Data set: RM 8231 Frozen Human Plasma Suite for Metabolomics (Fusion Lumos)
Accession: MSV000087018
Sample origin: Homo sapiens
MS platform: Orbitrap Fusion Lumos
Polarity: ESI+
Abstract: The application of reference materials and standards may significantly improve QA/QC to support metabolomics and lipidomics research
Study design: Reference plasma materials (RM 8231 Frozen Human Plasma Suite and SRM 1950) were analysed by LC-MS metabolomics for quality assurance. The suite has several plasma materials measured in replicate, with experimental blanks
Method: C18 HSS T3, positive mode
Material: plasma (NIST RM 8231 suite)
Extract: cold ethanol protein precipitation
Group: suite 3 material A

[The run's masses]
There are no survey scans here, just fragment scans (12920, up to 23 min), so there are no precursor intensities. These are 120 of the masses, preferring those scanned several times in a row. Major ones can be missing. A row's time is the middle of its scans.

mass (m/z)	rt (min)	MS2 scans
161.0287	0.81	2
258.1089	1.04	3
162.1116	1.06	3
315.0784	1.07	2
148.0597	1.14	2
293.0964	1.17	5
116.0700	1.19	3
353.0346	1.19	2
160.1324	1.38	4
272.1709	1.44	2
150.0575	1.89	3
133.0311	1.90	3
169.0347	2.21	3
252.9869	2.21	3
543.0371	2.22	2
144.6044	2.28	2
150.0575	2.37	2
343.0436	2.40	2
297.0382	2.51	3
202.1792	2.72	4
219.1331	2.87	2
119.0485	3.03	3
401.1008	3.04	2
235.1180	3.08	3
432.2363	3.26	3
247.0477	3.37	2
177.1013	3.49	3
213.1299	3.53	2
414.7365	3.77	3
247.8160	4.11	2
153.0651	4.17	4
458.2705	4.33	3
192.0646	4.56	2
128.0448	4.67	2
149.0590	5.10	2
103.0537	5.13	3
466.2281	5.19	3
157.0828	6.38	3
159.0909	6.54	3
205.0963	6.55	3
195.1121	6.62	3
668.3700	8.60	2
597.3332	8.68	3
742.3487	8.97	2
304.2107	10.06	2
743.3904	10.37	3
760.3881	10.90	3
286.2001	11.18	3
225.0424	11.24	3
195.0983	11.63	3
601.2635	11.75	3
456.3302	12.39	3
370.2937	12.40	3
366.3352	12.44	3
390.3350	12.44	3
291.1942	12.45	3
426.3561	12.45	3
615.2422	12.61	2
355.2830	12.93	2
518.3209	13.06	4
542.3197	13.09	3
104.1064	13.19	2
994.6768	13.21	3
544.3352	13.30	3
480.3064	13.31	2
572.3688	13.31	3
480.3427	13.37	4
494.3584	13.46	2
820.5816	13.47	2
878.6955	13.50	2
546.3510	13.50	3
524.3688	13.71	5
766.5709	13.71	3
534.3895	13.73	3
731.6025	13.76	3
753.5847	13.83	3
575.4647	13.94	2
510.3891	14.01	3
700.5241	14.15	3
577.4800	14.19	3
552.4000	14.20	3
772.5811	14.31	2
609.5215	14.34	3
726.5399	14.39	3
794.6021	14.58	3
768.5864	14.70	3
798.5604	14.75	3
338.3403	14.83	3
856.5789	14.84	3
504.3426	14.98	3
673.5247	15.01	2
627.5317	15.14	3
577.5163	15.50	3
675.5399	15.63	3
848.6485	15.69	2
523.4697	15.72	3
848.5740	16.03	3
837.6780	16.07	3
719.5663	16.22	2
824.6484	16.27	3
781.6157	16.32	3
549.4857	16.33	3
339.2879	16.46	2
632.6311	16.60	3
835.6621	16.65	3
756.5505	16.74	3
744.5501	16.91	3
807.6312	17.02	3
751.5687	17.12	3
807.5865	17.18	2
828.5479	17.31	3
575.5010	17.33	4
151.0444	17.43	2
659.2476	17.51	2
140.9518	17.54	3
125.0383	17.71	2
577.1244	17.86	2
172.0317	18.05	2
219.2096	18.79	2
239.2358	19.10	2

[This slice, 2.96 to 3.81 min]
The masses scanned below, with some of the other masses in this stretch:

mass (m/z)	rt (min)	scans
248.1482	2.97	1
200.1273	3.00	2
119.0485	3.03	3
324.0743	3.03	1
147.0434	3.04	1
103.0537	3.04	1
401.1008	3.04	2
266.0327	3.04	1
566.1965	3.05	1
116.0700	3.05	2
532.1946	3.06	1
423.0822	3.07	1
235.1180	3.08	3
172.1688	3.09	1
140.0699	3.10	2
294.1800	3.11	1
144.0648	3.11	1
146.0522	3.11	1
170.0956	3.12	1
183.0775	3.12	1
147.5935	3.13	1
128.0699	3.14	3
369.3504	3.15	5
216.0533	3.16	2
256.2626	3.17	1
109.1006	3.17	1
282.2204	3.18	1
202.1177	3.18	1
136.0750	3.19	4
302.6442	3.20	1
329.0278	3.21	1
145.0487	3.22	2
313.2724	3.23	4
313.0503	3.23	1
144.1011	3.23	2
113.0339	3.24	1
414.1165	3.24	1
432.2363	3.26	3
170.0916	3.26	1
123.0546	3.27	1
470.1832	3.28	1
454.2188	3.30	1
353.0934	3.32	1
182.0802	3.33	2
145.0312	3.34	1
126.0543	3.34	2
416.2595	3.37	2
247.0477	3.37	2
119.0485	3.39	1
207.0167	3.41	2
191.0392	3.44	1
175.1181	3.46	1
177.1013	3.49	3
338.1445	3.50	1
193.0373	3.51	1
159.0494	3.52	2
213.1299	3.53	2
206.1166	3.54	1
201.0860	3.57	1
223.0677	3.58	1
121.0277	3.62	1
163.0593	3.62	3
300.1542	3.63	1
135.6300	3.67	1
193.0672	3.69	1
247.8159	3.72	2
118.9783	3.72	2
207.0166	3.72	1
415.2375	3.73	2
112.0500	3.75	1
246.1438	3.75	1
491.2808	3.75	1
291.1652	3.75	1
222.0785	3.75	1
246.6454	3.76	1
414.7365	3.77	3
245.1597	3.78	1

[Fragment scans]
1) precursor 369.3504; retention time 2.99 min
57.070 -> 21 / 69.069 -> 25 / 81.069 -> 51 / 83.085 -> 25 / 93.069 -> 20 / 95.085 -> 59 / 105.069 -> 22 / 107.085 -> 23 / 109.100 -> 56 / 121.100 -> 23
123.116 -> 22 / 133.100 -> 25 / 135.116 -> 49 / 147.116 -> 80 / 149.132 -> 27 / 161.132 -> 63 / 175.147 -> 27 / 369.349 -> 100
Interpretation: Composition C27H45+; not identified further. Estimated probability 1.00. Likely class: Steroids and steroid derivatives.
Assigned peaks:
  57.070: C4H9+
  69.069: C5H9+
  81.069: C6H9+
  83.085: C6H11+
  93.069: C7H9+
  95.085: C7H11+
  105.069: C8H9+
  107.085: C8H11+
  109.100: C8H13+
  121.100: C9H13+
  123.116: C9H15+
  133.100: C10H13+
  135.116: C10H15+
  147.116: C11H15+
  149.132: C11H17+
  161.132: C12H17+
  175.147: C13H19+
  369.349: C27H45+ precursor

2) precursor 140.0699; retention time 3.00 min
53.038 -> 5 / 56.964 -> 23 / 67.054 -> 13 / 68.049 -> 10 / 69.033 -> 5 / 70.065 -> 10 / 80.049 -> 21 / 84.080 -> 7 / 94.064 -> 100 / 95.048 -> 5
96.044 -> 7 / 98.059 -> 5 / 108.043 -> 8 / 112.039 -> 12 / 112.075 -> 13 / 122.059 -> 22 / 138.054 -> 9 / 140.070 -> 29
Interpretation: Composition C7H10NO2+; not identified further. Estimated probability 1.00.
Structure candidates, most likely first:
  deferiprone, Cc1c(O)c(=O)ccn1C as [M+H]+: 7%
  5-(hydroxymethyl)-1-methylpyrrole-2-carbaldehyde, Cn1c(C=O)ccc1CO as [M+H]+: 6%
  1,4-dimethylpyridin-1-ium-2,3-diol, Cc1cc[n+](C)c(O)c1O as [M+H]+: 3%
  none of these: 84%
Assigned peaks:
  53.038: C4H5+ (loss of C3H5NO2)
  67.054: C5H7+ (loss of C2H3NO2)
  68.049: C4H6N+ (loss of C3H4O2)
  69.033: C4H5O+ (loss of C3H5NO)
  70.065: C4H8N+ (loss of C3H2O2)
  80.049: C5H6N+ (loss of C2H4O2)
  84.080: C5H10N+ (loss of C2O2)
  94.064: C6H8N+ (loss of CH2O2)
  95.048: C6H7O+ (loss of CH3NO)
  96.044: C5H6NO+ (loss of C2H4O)
  98.059: C5H8NO+ (loss of C2H2O)
  108.043: C6H6NO+ (loss of CH4O)
  112.039: C5H6NO2+ (loss of C2H4)
  112.075: C6H10NO+ (loss of CO)
  122.059: C7H8NO+ (loss of H2O)
  140.070: C7H10NO2+ precursor

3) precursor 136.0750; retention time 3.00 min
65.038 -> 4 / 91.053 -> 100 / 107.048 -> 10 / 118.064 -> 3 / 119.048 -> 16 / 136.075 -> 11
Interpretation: Composition C8H10NO+; not identified further. May be an in-source fragment. Estimated probability 1.00.
Assigned peaks:
  65.038: C5H5+ (loss of C3H5NO)
  91.053: C7H7+ (loss of CH3NO)
  107.048: C7H7O+ (loss of CH3N)
  119.048: C8H7O+ (loss of NH3)
  136.075: C8H10NO+ precursor

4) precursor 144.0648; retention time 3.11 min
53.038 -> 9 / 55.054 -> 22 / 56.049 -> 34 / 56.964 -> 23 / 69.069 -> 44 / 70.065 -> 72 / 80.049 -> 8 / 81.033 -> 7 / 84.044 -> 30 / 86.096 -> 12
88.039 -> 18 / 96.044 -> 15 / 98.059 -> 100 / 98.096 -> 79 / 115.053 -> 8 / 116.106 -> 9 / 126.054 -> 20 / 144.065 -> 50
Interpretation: Composition C6H10NO3+; not identified further. May be an in-source fragment. Estimated probability 0.95.
Assigned peaks:
  53.038: C4H5+ (loss of C2H5NO3)
  55.054: C4H7+ (loss of C2H3NO3)
  56.049: C3H6N+ (loss of C3H4O3)
  69.069: C5H9+ (loss of CHNO3)
  70.065: C4H8N+ (loss of C2H2O3)
  80.049: C5H6N+ (loss of CH2O2 + H2O)
  81.033: C5H5O+ (loss of CH5NO2)
  84.044: C4H6NO+ (loss of C2H4O2)
  88.039: C3H6NO2+ (loss of C3H4O)
  96.044: C5H6NO+ (loss of CH4O2)
  98.059: C5H8NO+ (loss of CH2O2)
  126.054: C6H8NO2+ (loss of H2O)
  144.065: C6H10NO3+ precursor

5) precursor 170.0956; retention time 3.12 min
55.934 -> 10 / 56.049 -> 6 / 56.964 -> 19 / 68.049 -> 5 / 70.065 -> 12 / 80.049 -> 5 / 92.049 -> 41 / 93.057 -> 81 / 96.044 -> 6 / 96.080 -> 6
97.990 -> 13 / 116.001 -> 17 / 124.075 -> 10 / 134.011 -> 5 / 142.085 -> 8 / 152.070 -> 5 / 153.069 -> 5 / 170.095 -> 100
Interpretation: Composition C12H12N+; not identified further. Estimated probability 1.00.
Assigned peaks:
  56.049: C3H6N+
  68.049: C4H6N+
  70.065: C4H8N+
  80.049: C5H6N+ (loss of C7H6)
  92.049: C6H6N+ (loss of C6H6)
  93.057: C6H7N+•
  153.069: C12H9+ (loss of NH3)
  170.095: C12H12N+ precursor

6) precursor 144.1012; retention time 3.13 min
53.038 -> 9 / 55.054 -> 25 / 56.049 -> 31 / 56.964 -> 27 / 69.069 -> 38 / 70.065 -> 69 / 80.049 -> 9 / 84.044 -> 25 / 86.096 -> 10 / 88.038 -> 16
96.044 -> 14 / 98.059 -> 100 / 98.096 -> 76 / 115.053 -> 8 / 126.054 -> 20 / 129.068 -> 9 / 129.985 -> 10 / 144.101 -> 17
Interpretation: Composition C7H14NO2+; not identified further. Estimated probability 0.99.
Assigned peaks:
  53.038: C4H5+ (loss of C3H9NO2)
  55.054: C4H7+ (loss of C3H7NO2)
  56.049: C3H6N+ (loss of C4H8O2)
  69.069: C5H9+ (loss of C2H5NO2)
  70.065: C4H8N+ (loss of C3H6O2)
  80.049: C5H6N+
  84.044: C4H6NO+ (loss of C3H8O)
  86.096: C5H12N+ (loss of C2H2O2)
  88.038: C3H6NO2+ (loss of C4H8)
  96.044: C5H6NO+
  98.059: C5H8NO+ (loss of C2H6O)
  98.096: C6H12N+ (loss of CH2O2)
  144.101: C7H14NO2+ precursor

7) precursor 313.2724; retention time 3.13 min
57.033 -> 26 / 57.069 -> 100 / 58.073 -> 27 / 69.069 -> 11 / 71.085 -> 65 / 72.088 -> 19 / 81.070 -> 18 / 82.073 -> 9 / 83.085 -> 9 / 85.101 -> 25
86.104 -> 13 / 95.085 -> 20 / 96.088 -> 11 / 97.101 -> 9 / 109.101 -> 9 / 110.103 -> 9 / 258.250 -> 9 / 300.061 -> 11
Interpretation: [M+H-H2O]+ of MG 16:0, C19H38O4. Estimated probability 0.90.
Assigned peaks:
  57.033: C3H5O+
  57.069: C4H9+
  69.069: C5H9+
  71.085: C5H11+
  81.070: C6H9+
  83.085: C6H11+
  85.101: C6H13+
  95.085: C7H11+
  97.101: C7H13+
  109.101: C8H13+

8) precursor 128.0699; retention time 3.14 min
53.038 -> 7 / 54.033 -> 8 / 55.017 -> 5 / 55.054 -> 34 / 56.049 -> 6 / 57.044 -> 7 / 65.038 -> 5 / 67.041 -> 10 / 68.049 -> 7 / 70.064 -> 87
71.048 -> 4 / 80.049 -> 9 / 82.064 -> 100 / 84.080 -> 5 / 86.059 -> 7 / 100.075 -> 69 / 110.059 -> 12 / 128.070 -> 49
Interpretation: Composition C6H10NO2+; not identified further. Estimated probability 0.99.
Assigned peaks:
  53.038: C4H5+ (loss of C2H5NO2)
  54.033: C3H4N+ (loss of C3H6O2)
  55.017: C3H3O+ (loss of C3H7NO)
  55.054: C4H7+ (loss of C2H3NO2)
  56.049: C3H6N+ (loss of C3H4O2)
  65.038: C5H5+ (loss of CH5NO2)
  68.049: C4H6N+ (loss of C2H4O2)
  70.064: C4H8N+ (loss of C2H2O2)
  71.048: C4H7O+ (loss of C2H3NO)
  80.049: C5H6N+ (loss of CH4O2)
  82.064: C5H8N+ (loss of CH2O2)
  84.080: C5H10N+ (loss of CO2)
  86.059: C4H8NO+ (loss of C2H2O)
  100.075: C5H10NO+ (loss of CO)
  110.059: C6H8NO+ (loss of H2O)
  128.070: C6H10NO2+ precursor

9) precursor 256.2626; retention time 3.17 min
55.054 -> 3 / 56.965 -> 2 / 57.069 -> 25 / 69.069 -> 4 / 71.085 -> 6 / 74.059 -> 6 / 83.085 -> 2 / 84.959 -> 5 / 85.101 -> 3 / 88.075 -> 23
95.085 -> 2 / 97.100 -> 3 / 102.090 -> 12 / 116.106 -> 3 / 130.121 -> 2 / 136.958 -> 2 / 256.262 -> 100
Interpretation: Palmitamide, C16H33NO, [M+H]+, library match (level 2). SMILES CCCCCCCCCCCCCCCC(N)=O The spectrum does not place double bonds or branches.
Assigned peaks:
  55.054: C4H7+
  57.069: C4H9+
  69.069: C5H9+
  71.085: C5H11+
  74.059: C3H8NO+
  83.085: C6H11+
  85.101: C6H13+
  88.075: C4H10NO+
  95.085: C7H11+
  97.100: C7H13+
  102.090: C5H12NO+
  116.106: C6H14NO+
  130.121: C7H16NO+
  256.262: C16H34NO+ precursor

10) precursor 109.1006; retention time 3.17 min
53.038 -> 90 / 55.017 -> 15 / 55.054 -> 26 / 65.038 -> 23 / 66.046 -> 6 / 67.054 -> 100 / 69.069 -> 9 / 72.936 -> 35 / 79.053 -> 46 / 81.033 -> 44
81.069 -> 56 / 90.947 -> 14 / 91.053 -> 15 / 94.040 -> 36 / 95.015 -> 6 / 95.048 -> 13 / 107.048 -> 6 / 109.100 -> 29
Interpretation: Composition C8H13+; not identified further. May be an in-source fragment. Estimated probability 1.00.
Assigned peaks:
  53.038: C4H5+ (loss of C4H8)
  55.054: C4H7+ (loss of C4H6)
  65.038: C5H5+ (loss of C3H8)
  67.054: C5H7+ (loss of C3H6)
  69.069: C5H9+ (loss of C3H4)
  79.053: C6H7+ (loss of C2H6)
  81.069: C6H9+ (loss of C2H4)
  109.100: C8H13+ precursor

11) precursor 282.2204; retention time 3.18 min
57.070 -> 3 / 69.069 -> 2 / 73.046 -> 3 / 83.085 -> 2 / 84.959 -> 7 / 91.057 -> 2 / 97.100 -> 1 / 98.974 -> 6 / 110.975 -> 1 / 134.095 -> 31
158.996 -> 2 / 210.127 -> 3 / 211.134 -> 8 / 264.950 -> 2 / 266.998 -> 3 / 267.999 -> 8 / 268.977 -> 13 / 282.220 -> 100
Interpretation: Composition C20H28N+; not identified further. Estimated probability 0.98.
Structure candidates for C20H27N [M+H]+, most likely first:
  N-phenyl-4-(2,4,4-trimethylpentan-2-yl)aniline, CC(C)(C)CC(C)(C)c1ccc(Nc2ccccc2)cc1: 23%
  DBDPA, CC(C)(C)c1ccc(Nc2ccc(C(C)(C)C)cc2)cc1: 4%
  none of these: 73%
Assigned peaks:
  57.070: C4H9+
  69.069: C5H9+
  83.085: C6H11+
  97.100: C7H13+
  134.095: C9H12N+
  210.127: C15H16N+ (loss of C5H12)
  211.134: C15H17N+•
  282.220: C20H28N+ precursor

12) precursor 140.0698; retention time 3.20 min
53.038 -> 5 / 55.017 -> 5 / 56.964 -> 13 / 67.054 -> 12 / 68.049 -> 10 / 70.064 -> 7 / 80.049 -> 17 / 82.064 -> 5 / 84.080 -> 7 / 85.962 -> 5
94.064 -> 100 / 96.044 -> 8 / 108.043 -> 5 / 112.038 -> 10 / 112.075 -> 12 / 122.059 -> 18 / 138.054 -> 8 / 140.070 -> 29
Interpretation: Composition C7H10NO2+; not identified further. Estimated probability 1.00.
Structure candidates, most likely first:
  deferiprone, Cc1c(O)c(=O)ccn1C as [M+H]+: 7%
  5-(hydroxymethyl)-1-methylpyrrole-2-carbaldehyde, Cn1c(C=O)ccc1CO as [M+H]+: 6%
  1,4-dimethylpyridin-1-ium-2,3-diol, Cc1cc[n+](C)c(O)c1O as [M+H]+: 3%
  none of these: 84%
Assigned peaks:
  53.038: C4H5+ (loss of C3H5NO2)
  55.017: C3H3O+ (loss of C4H7NO)
  67.054: C5H7+ (loss of C2H3NO2)
  68.049: C4H6N+ (loss of C3H4O2)
  70.064: C4H8N+ (loss of C3H2O2)
  80.049: C5H6N+ (loss of C2H4O2)
  82.064: C5H8N+ (loss of C2H2O2)
  84.080: C5H10N+ (loss of C2O2)
  94.064: C6H8N+ (loss of CH2O2)
  96.044: C5H6NO+ (loss of C2H4O)
  108.043: C6H6NO+ (loss of CH4O)
  112.038: C5H6NO2+ (loss of C2H4)
  112.075: C6H10NO+ (loss of CO)
  122.059: C7H8NO+ (loss of H2O)
  140.070: C7H10NO2+ precursor

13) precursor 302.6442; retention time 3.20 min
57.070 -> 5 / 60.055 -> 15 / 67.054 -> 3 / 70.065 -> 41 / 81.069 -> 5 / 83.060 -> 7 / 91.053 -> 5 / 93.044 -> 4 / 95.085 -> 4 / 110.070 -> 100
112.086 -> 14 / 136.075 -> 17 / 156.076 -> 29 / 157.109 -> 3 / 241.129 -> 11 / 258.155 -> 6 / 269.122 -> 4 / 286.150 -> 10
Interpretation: Fragments with one fitting formula: 91.053 C7H7+, 83.060 C4H7N2+, 81.069 C6H9+, 70.065 C4H8N+, 57.070 C4H9+. Commonly read as 70.065 (proline immonium), though other structures fit.

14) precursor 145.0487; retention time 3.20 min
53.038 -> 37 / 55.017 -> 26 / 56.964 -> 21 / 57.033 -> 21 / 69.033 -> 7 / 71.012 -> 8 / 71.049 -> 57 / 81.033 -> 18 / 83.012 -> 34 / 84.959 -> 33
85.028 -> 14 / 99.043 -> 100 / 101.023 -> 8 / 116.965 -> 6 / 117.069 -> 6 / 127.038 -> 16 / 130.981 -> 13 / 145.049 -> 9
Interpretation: Composition C6H9O4+; not identified further. Estimated probability 1.00.
Assigned peaks:
  53.038: C4H5+ (loss of C2H4O4)
  55.017: C3H3O+ (loss of C3H6O3)
  57.033: C3H5O+ (loss of C3H4O3)
  69.033: C4H5O+ (loss of C2H4O3)
  71.012: C3H3O2+ (loss of C3H6O2)
  71.049: C4H7O+ (loss of C2H2O3)
  81.033: C5H5O+ (loss of CH2O2 + H2O)
  83.012: C4H3O2+ (loss of C2H6O2)
  85.028: C4H5O2+ (loss of C2H4O2)
  99.043: C5H7O2+ (loss of CH2O2)
  101.023: C4H5O3+ (loss of C2H4O)
  127.038: C6H7O3+ (loss of H2O)
  145.049: C6H9O4+ precursor

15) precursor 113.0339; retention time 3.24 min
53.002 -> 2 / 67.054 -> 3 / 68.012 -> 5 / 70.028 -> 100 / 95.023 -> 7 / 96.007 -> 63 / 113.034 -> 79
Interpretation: Composition C4H5N2O2+; not identified further. Estimated probability 1.00. Likely class: Diazines.
Assigned peaks:
  68.012: C3H2NO+ (loss of CH3NO)
  70.028: C3H4NO+ (loss of HNCO)
  95.023: C4H3N2O+ (loss of H2O)
  96.007: C4H2NO2+ (loss of NH3)
  113.034: C4H5N2O2+ precursor

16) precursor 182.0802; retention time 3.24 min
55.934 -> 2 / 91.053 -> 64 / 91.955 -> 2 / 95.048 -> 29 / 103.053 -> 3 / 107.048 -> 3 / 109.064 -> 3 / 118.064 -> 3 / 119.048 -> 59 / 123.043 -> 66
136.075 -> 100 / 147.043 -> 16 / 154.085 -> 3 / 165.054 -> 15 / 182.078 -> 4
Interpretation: [M+H]+, C9H11NO3, NC(Cc1ccc(O)cc1)C(=O)O, Tyrosine [level 2].
Assigned peaks:
  91.053: C7H7+ (loss of C2H5NO3)
  95.048: C6H7O+ (loss of C3H5NO2)
  103.053: C8H7+ (loss of CH5NO3)
  107.048: C7H7O+ (loss of C2H5NO2)
  109.064: C7H9O+ (loss of C2H3NO2)
  118.064: C8H8N+ (loss of CH2O2 + H2O)
  119.048: C8H7O+ (loss of CH5NO2)
  123.043: C7H7O2+ (loss of C2H5NO)
  136.075: C8H10NO+ (loss of CH2O2)
  147.043: C9H7O2+ (loss of H2O + NH3)
  165.054: C9H9O3+ (loss of NH3)
  182.078: C9H12NO3+ precursor

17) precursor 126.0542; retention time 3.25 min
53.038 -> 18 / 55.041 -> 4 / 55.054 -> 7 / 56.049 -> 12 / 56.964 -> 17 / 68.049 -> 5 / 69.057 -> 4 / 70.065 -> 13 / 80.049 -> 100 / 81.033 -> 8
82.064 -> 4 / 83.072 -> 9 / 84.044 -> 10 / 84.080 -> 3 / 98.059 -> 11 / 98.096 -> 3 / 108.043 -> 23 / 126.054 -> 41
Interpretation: Likely formula C6H7NO2 ([M+H]+, ion C6H8NO2+). Estimated probability 0.77.
Structure candidates for C6H7NO2 [M+H]+, most likely first:
  4-Aminocatechol, Nc1ccc(O)c(O)c1: 12%
  4-iminocyclohexa-1,5-diene-1,3-diol, N=C1C=CC(O)=CC1O: 4%
  3-aminobenzene-1,2-diol, Nc1cccc(O)c1O: 3%
  none of these: 81%
Assigned peaks:
  53.038: C4H5+ (loss of C2H3NO2)
  55.054: C4H7+ (loss of C2HNO2)
  56.049: C3H6N+ (loss of C3H2O2)
  68.049: C4H6N+ (loss of C2H2O2)
  70.065: C4H8N+ (loss of C2O2)
  80.049: C5H6N+ (loss of CH2O2)
  81.033: C5H5O+ (loss of CH3NO)
  82.064: C5H8N+ (loss of CO2)
  84.044: C4H6NO+ (loss of C2H2O)
  98.059: C5H8NO+ (loss of CO)
  108.043: C6H6NO+ (loss of H2O)
  126.054: C6H8NO2+ precursor

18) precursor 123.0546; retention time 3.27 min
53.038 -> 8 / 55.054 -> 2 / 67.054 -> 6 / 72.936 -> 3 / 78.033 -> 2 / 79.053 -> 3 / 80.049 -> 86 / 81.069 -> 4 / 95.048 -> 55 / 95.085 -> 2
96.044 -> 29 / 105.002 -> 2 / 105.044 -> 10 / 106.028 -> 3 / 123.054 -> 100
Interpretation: Formula C6H6N2O, ion [M+H]+. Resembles Nicotinamide (NC(=O)c1cccnc1) but not peak for peak; possibly an isomer. Alternative with the same formula: Isonicotinamide (NC(=O)c1ccncc1). Belongs to Pyridines and derivatives.
Assigned peaks:
  53.038: C4H5+ (loss of C2H2N2O)
  78.033: C5H4N+ (loss of CH3NO)
  80.049: C5H6N+ (loss of HNCO)
  96.044: C5H6NO+ (loss of HCN)
  105.044: C6H5N2+ (loss of H2O)
  106.028: C6H4NO+ (loss of NH3)
  123.054: C6H7N2O+ precursor

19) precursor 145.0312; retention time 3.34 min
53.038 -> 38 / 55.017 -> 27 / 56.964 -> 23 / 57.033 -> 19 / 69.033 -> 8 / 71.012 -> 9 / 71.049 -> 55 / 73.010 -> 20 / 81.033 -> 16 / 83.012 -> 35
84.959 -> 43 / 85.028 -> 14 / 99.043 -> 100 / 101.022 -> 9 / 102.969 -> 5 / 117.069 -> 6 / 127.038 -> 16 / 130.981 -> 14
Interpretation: Composition C6H9O2S+; not identified further. Another ion of the same compound would help confirm this. Estimated probability 0.95.
Assigned peaks:
  53.038: C4H5+ (loss of C2H4O2S)
  55.017: C3H3O+ (loss of C3H6OS)
  57.033: C3H5O+ (loss of C3H4OS)
  69.033: C4H5O+ (loss of C2H4OS)
  71.012: C3H3O2+ (loss of C3H6S)
  71.049: C4H7O+ (loss of C2H2OS)
  73.010: C3H5S+ (loss of C3H4O2)
  81.033: C5H5O+ (loss of CH4OS)
  83.012: C4H3O2+ (loss of C2H6S)
  85.028: C4H5O2+ (loss of C2H4S)
  99.043: C5H7O2+ (loss of CH2S)

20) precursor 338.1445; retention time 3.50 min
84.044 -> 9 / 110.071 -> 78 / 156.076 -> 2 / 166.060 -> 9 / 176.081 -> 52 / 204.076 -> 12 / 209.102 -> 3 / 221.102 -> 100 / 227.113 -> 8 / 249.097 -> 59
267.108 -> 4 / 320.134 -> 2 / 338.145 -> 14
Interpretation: Composition C14H20N5O5+; not identified further. Estimated probability 1.00. Likely class: Polypeptides.
Assigned peaks:
  84.044: C4H6NO+
  110.071: C5H8N3+
  166.060: C7H8N3O2+
  176.081: C9H10N3O+
  204.076: C10H10N3O2+
  221.102: C10H13N4O2+
  338.145: C14H20N5O5+ precursor

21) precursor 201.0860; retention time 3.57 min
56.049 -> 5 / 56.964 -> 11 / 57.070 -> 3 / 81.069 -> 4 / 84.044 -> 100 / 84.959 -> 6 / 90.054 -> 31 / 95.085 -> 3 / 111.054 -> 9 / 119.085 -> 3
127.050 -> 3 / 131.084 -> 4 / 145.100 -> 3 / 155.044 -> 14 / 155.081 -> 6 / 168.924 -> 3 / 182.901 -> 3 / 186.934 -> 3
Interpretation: Composition C8H13N2O4+; not identified further. Estimated probability 1.00. Likely class: Carboxylic acids and derivatives.
Structure candidates, most likely first:
  r-glutamyl alanine, CC(NC(=O)C(N)CCC(=O)O)C(=O)O as [M+H-H2O]+: 24%
  2-[[(2S)-5-oxopyrrolidine-2-carbonyl]amino]propanoic acid, CC(NC(=O)C1CCC(=O)N1)C(=O)O as [M+H]+: 3%
  none of these: 73%
Assigned peaks:
  56.049: C3H6N+
  81.069: C6H9+
  84.044: C4H6NO+
  90.054: C3H8NO2+
  111.054: C5H7N2O+ (loss of C3H6O3)
  155.044: C6H7N2O3+ (loss of C2H6O)
  155.081: C7H11N2O2+ (loss of CH2O2)

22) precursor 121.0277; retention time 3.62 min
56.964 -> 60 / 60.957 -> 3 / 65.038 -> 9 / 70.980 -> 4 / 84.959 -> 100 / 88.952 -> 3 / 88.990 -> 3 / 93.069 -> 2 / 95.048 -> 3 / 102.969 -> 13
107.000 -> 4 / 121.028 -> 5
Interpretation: Tentative composition C7H5O2+. May be an in-source fragment. Much of the strong signal is not assigned to this ion.

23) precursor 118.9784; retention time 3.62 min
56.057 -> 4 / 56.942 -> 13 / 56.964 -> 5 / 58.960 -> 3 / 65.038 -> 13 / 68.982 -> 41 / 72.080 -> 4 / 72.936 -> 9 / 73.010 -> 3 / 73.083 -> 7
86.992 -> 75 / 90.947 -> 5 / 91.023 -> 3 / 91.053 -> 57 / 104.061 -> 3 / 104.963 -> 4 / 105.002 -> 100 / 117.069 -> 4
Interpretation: Likely iron adduct ion: FeC2H7O2+. A better scan would help confirm this. Estimated probability 0.95.

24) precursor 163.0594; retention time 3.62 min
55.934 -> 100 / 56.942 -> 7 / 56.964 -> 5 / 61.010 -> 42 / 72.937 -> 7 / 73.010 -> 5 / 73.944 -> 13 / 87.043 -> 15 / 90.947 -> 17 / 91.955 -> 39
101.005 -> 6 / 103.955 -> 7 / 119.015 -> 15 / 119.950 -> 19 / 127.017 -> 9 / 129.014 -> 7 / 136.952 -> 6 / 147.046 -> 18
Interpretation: Tentative composition C6H11O5+. Another ion of the same compound would help confirm this. Much of the strong signal is not assigned to this ion.

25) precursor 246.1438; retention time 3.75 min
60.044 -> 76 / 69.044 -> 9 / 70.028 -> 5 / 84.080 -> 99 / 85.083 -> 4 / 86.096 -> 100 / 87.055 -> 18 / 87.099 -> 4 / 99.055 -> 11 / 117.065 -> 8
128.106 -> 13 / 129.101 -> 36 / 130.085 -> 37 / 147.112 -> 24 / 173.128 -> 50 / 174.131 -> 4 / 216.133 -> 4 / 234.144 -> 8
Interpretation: Likely formula C10H19N3O4 ([M+H]+, ion C10H20N3O4+). Estimated probability 0.90.
Assigned peaks:
  60.044: C2H6NO+
  69.044: C3H5N2+
  70.028: C3H4NO+
  84.080: C5H10N+
  86.096: C5H12N+
  87.055: C3H7N2O+
  99.055: C4H7N2O+
  117.065: C4H9N2O2+
  128.106: C7H14NO+
  129.101: C6H13N2O+
  130.085: C6H12NO2+
  147.112: C6H15N2O2+ (loss of C4H5NO2)
  173.128: C8H17N2O2+ (loss of C2H3NO2)
  216.133: C9H18N3O3+ (loss of CH2O)

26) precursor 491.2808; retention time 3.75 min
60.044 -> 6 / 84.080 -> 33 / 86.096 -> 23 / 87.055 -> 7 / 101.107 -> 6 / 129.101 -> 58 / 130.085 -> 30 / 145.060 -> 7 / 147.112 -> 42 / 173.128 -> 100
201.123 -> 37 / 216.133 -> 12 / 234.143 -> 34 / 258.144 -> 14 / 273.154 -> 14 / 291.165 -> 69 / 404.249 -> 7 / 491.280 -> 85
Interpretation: Comes out with scan 25, and the two masses fit one molecule, C10H19N3O4, as [M+H]+ there and [2M+H]+ here. From this scan alone: Fragments with one fitting formula: 173.128 C8H17N2O2+, 147.112 C6H15N2O2+, 145.060 C5H9N2O3+, 130.085 C6H12NO2+, 129.101 C6H13N2O+, 101.107 C5H13N2+, 87.055 C3H7N2O+, 86.096 C5H12N+, 84.080 C5H10N+, 60.044 C2H6NO+. Commonly read as 86.096 (leucine or isoleucine immonium), 84.080 (lysine or pipecolate immonium), though other structures fit. Ranked ion formulas (unconfirmed): C20H39N6O8+, score 0.21.

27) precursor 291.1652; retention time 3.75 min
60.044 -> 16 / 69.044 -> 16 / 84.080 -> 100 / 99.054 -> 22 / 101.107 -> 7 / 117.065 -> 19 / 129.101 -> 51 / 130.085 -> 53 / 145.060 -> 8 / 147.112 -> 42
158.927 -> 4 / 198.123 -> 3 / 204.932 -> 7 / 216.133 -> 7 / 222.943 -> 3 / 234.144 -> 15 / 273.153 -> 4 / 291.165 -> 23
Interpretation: Composition C11H23N4O5+; not identified further. Estimated probability 1.00.
Assigned peaks:
  60.044: C2H6NO+
  69.044: C3H5N2+
  84.080: C5H10N+
  99.054: C4H7N2O+
  101.107: C5H13N2+
  117.065: C4H9N2O2+
  129.101: C6H13N2O+
  130.085: C6H12NO2+
  145.060: C5H9N2O3+
  147.112: C6H15N2O2+
  216.133: C9H18N3O3+ (loss of C2H5NO2)
  234.144: C9H20N3O4+ (loss of C2H3NO)
  273.153: C11H21N4O4+ (loss of H2O)
  291.165: C11H23N4O5+ precursor

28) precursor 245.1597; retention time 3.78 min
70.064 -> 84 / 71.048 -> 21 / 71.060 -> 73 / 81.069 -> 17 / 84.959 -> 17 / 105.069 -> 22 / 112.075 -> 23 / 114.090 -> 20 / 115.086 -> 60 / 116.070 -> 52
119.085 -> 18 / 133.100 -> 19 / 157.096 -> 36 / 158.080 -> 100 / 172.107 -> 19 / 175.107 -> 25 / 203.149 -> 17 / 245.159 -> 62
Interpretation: Likely formula C10H20N4O3 ([M+H]+, ion C10H21N4O3+). Estimated probability 0.99. Likely class: Carboxylic acids and derivatives.
Structure candidates for C10H20N4O3 [M+H]+, most likely first:
  CN=C(NC)NCCCC(NC(C)=O)C(=O)O (in silico): 21%
  none of these: 79%
Assigned peaks:
  70.064: C4H8N+
  71.048: C4H7O+
  71.060: C3H7N2+
  81.069: C6H9+
  105.069: C8H9+
  112.075: C6H10NO+
  114.090: C6H12NO+
  115.086: C5H11N2O+
  116.070: C5H10NO2+
  157.096: C7H13N2O2+ (loss of C3H8N2O)
  158.080: C7H12NO3+ (loss of C3H9N3)
  172.107: C7H14N3O2+ (loss of C3H7NO)
  175.107: C7H15N2O3+ (loss of C3H6N2)
  203.149: C8H19N4O2+ (loss of C2H2O)
  245.159: C10H21N4O3+ precursor

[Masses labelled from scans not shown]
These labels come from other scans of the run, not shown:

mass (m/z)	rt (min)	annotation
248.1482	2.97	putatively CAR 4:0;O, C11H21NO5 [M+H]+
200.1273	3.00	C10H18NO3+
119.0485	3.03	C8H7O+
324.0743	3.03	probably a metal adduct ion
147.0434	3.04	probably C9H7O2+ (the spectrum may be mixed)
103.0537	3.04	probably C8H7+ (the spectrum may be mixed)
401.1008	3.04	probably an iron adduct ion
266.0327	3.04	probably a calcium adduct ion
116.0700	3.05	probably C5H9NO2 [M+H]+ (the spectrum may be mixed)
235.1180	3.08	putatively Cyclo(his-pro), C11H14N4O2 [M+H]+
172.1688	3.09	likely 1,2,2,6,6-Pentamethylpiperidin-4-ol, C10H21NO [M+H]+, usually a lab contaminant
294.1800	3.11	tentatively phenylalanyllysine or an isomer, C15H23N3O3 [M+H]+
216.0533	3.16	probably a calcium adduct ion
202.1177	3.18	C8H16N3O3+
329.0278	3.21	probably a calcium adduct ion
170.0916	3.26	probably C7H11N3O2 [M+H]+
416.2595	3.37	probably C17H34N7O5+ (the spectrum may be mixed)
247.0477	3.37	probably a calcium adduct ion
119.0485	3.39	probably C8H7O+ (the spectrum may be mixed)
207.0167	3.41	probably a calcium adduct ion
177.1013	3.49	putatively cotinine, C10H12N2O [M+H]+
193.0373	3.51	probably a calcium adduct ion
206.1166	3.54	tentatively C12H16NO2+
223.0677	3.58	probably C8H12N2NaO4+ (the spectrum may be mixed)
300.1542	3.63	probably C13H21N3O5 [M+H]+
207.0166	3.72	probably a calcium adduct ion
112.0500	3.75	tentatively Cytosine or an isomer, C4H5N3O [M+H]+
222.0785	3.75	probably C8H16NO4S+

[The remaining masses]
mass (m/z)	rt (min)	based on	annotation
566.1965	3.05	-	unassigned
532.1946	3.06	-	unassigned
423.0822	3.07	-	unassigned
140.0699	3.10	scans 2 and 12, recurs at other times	C7H10NO2+ (perhaps background, or a peak's tail)
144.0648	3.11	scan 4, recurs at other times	C6H10NO3+ (perhaps background, or a peak's tail)
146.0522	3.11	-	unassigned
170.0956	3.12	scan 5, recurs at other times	C12H12N+ (perhaps background, or a peak's tail)
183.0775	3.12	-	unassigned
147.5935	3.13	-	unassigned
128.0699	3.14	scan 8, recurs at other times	C6H10NO2+ (perhaps background, or a peak's tail)
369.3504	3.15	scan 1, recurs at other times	C27H45+ (perhaps background, or a peak's tail)
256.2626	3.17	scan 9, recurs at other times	putatively Palmitamide or an isomer, C16H33NO [M+H]+, usually a lab contaminant (perhaps background, or a peak's tail)
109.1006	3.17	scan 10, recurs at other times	C8H13+ (perhaps background, or a peak's tail)
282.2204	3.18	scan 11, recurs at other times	C20H28N+ (perhaps background, or a peak's tail)
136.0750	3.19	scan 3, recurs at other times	C8H10NO+ (perhaps background, or a peak's tail)
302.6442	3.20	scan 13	unassigned
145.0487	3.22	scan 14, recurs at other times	C6H9O4+ (perhaps background, or a peak's tail)
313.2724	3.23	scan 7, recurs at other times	MG 16:0, C19H38O4 [M+H-H2O]+ (perhaps background, or a peak's tail)
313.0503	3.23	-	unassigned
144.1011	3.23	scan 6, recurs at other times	C7H14NO2+ (perhaps background, or a peak's tail)
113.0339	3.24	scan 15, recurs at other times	C4H5N2O2+ (perhaps background, or a peak's tail)
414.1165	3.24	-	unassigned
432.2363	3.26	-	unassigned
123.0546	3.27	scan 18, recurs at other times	tentatively Nicotinamide or an isomer, C6H6N2O [M+H]+ (perhaps background, or a peak's tail)
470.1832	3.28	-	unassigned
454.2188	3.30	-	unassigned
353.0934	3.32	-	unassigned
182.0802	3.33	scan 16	putatively Tyrosine, C9H11NO3 [M+H]+
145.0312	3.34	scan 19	probably C6H9O2S+
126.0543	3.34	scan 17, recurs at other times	probably C6H7NO2 [M+H]+ (perhaps background, or a peak's tail)
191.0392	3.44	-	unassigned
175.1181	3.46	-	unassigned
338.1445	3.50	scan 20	C14H20N5O5+
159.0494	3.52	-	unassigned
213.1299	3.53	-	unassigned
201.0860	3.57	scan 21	C8H13N2O4+
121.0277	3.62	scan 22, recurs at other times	tentatively C7H5O2+ (the spectrum may be mixed) (perhaps background, or a peak's tail)
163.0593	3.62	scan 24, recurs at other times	tentatively C6H11O5+ (the spectrum may be mixed) (perhaps background, or a peak's tail)
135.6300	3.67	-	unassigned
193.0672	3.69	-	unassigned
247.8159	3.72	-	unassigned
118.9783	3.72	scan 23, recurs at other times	probably an iron adduct ion (perhaps background, or a peak's tail)
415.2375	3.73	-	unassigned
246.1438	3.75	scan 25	probably C10H19N3O4 [M+H]+
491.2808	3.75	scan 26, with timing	probably [2M+H]+ of the molecule that gives 246.1438 (C10H19N3O4)
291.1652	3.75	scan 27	C11H23N4O5+
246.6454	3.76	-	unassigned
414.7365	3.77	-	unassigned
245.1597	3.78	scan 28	probably C10H20N4O3 [M+H]+

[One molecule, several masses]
- At 3.75 min, 2 masses probably come from one molecule, C10H19N3O4: 246.1438 [M+H]+ and 491.2808 [2M+H]+.